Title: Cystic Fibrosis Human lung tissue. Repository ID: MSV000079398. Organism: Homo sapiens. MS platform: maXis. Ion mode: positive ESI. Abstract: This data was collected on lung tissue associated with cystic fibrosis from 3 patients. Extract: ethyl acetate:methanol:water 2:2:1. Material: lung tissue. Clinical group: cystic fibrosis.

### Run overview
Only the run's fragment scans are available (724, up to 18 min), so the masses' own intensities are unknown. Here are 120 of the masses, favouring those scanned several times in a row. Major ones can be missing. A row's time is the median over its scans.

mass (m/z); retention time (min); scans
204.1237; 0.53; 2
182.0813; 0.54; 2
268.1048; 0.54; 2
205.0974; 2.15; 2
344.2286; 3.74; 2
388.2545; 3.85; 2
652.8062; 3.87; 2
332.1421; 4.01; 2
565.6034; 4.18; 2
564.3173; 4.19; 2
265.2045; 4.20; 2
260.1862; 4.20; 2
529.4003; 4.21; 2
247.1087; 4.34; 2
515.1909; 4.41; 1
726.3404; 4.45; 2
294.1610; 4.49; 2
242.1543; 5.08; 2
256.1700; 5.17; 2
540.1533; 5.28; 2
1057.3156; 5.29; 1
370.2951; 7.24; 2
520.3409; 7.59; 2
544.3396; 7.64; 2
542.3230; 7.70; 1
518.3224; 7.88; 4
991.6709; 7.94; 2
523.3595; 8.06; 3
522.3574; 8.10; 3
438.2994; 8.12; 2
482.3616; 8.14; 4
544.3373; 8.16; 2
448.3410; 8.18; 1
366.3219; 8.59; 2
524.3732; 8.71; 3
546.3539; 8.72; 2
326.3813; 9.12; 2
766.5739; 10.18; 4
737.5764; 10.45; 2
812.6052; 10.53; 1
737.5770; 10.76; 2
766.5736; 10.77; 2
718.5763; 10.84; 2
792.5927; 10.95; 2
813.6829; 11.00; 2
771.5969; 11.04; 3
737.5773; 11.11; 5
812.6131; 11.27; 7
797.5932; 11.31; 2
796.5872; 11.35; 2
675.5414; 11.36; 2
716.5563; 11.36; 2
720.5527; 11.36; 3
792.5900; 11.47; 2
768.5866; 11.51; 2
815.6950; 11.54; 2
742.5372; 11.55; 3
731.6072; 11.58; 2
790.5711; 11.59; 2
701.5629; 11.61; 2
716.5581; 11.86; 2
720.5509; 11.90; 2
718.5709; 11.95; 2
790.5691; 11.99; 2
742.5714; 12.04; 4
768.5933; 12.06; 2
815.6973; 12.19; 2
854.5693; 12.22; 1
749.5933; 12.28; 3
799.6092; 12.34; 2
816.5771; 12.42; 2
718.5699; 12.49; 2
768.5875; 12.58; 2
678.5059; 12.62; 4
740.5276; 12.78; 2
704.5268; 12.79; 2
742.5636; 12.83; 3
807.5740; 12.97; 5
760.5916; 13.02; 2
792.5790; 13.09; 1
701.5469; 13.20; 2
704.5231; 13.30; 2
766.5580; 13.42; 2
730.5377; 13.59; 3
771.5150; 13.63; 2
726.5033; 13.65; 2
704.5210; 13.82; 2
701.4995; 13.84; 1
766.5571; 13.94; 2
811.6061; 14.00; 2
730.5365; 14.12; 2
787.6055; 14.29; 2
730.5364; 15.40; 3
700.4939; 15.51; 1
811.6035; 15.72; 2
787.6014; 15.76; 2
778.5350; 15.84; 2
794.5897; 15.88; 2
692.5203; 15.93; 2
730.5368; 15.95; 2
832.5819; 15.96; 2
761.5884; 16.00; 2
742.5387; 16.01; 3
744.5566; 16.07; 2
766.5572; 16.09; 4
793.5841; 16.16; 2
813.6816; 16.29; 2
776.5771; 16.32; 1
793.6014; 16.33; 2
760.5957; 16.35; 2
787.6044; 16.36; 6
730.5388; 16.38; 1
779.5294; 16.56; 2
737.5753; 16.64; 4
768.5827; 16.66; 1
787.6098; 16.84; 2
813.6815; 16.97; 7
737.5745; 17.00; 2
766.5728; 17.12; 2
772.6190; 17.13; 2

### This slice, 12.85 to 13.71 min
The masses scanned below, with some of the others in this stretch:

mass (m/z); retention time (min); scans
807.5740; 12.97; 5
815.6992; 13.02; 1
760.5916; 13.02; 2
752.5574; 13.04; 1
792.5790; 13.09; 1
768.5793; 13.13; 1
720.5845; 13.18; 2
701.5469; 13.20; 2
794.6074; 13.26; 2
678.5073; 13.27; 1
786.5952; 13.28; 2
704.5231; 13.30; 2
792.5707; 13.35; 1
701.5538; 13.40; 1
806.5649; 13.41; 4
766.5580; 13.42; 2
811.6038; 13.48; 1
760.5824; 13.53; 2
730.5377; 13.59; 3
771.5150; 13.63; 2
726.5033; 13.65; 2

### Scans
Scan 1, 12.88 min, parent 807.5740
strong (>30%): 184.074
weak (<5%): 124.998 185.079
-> Probably PC 38:6, C46H80NO8P, as [M+H]+. The selected precursor is its M+1 isotope peak.

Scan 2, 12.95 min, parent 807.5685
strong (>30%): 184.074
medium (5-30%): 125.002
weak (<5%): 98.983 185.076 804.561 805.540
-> Probably PC 38:6, C46H80NO8P, as [M+H]+. The selected precursor is its M+1 isotope peak.

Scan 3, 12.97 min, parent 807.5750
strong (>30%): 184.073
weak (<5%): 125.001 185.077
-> Probably PC 38:6, C46H80NO8P, as [M+H]+. The selected precursor is its M+1 isotope peak.

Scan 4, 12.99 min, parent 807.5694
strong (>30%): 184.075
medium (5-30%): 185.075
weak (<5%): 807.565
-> Probably PC 38:6, C46H80NO8P, as [M+H]+. The selected precursor is its M+1 isotope peak.

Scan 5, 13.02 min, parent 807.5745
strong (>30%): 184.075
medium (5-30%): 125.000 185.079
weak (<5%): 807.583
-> Probably PC 38:6, C46H80NO8P, as [M+H]+. The selected precursor is its M+1 isotope peak.

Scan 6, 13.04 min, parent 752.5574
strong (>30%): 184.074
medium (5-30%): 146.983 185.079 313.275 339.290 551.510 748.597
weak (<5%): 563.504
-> Ion formula probably C43H79NO7P+. This scan alone may not settle the call.
Peak formulas, by exact mass: 146.983 C4H4O4P+; 313.275 C19H37O3+; 339.290 C21H39O3+; 563.504 C36H67O4+ (C7H12NO3P lost)

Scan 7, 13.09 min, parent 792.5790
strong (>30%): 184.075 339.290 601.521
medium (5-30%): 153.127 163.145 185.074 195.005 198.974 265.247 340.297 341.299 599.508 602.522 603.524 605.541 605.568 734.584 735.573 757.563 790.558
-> The ion is C42H83NO10P+. Likely class: Glycerophospholipids.
Peak formulas, by exact mass: 153.127 C10H17O+; 195.005 C5H8O6P+; 339.290 C21H39O3+; 599.508 C39H67O4+; 601.521 C39H69O4+; 605.568 C36H78O4P+ (C6H5NO6 lost)

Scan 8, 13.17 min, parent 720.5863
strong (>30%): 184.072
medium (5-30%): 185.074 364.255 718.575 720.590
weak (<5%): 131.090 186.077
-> Probably PC O-32:0, C40H82NO7P, as [M+H]+. This scan alone may not settle the call.

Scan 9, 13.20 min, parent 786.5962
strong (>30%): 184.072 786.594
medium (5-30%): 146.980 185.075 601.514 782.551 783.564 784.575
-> Ion formula probably C44H85NO8P+. This scan alone may not settle the call.
Peak formulas, by exact mass: 601.514 C39H69O4+; 786.594 C44H85NO8P+ (precursor)

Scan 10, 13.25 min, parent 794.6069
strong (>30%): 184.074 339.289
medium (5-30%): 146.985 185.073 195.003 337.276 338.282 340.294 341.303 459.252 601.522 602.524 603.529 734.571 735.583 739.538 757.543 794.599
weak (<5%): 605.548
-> C46H85NO7P+; most likely C46H84NO7P as [M+H]+. No structure assigned. Likely class: Glycerophospholipids. This scan alone may not settle the call.
Peak formulas, by exact mass: 146.985 C4H4O4P+; 339.289 C21H39O3+; 341.303 C21H41O3+; 459.252 C23H40O7P+; 601.522 C39H69O4+ (C7H16NO3P lost); 602.524 C35H73NO4P+ (C11H12O3 lost); 605.548 C39H73O4+ (C7H12NO3P lost); 794.599 C46H85NO7P+ (precursor)

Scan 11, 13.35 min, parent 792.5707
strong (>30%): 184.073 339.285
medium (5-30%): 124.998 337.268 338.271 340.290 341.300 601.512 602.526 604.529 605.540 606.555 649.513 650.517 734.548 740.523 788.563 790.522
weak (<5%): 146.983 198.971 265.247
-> Ion formula probably C42H83NO10P+. This scan alone may not settle the call.
Peak formulas, by exact mass: 146.983 C4H4O4P+; 602.526 C35H73NO4P+ (C7H10O6 lost); 604.529 C38H70NO4+; 606.555 C35H77NO4P+ (C7H6O6 lost); 649.513 C36H74O7P+ (C6H9NO3 lost); 740.523 C41H75NO8P+

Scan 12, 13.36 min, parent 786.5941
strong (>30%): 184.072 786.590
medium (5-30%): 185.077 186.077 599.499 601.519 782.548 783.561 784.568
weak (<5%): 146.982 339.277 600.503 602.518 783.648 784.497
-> Ion formula probably C44H85NO8P+. This scan alone may not settle the call.
Peak formulas, by exact mass: 601.519 C39H69O4+

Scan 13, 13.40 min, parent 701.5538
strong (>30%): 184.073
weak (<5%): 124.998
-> C39H78N2O6P+; most likely C39H77N2O6P as [M+H]+. No structure assigned. Likely class: Sphingolipids.

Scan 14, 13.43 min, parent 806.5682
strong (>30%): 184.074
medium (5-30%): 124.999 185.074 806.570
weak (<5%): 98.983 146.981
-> C46H81NO8P+; most likely C46H80NO8P as [M+H]+. No structure assigned. Likely class: Glycerophospholipids. This scan alone may not settle the call.

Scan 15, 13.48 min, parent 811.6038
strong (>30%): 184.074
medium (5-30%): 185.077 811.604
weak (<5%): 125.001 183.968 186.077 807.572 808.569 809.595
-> Probably PC 38:4, C46H84NO8P, as [M+H]+. The selected precursor is its M+1 isotope peak.

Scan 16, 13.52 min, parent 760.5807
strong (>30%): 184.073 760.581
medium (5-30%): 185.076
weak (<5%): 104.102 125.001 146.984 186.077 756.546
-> C42H83NO8P+; most likely C42H82NO8P as [M+H]+. No structure assigned. This scan alone may not settle the call.

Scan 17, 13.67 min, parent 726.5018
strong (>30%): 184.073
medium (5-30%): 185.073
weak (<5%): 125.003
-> Ion formula probably C40H73NO8P+. This scan alone may not settle the call.

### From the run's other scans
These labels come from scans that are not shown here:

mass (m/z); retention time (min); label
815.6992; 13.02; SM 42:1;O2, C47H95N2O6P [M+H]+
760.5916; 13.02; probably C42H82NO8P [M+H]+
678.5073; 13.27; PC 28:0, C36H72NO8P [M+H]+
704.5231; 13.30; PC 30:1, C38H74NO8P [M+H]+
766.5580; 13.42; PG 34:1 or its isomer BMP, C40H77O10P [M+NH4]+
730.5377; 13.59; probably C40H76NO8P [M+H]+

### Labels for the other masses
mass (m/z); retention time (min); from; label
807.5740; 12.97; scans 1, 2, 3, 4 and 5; perhaps an isotope peak of C46H81NO8P+
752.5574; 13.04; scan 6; tentatively C43H79NO7P+
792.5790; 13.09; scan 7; C42H83NO10P+
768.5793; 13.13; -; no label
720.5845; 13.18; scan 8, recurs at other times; likely PC O-32:0, C40H82NO7P [M+H]+ (perhaps background, or a peak's tail)
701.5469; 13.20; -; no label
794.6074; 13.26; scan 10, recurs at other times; probably C46H84NO7P [M+H]+ (perhaps background, or a peak's tail)
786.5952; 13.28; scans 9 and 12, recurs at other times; tentatively C44H85NO8P+ (perhaps background, or a peak's tail)
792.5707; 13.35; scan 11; tentatively C42H83NO10P+
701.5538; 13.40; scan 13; probably C39H77N2O6P [M+H]+
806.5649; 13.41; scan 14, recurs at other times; probably C46H80NO8P [M+H]+ (perhaps background, or a peak's tail)
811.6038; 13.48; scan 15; perhaps an isotope peak of C46H85NO8P+
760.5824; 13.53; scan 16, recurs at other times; probably C42H82NO8P [M+H]+ (perhaps background, or a peak's tail)
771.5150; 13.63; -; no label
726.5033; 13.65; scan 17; tentatively C40H73NO8P+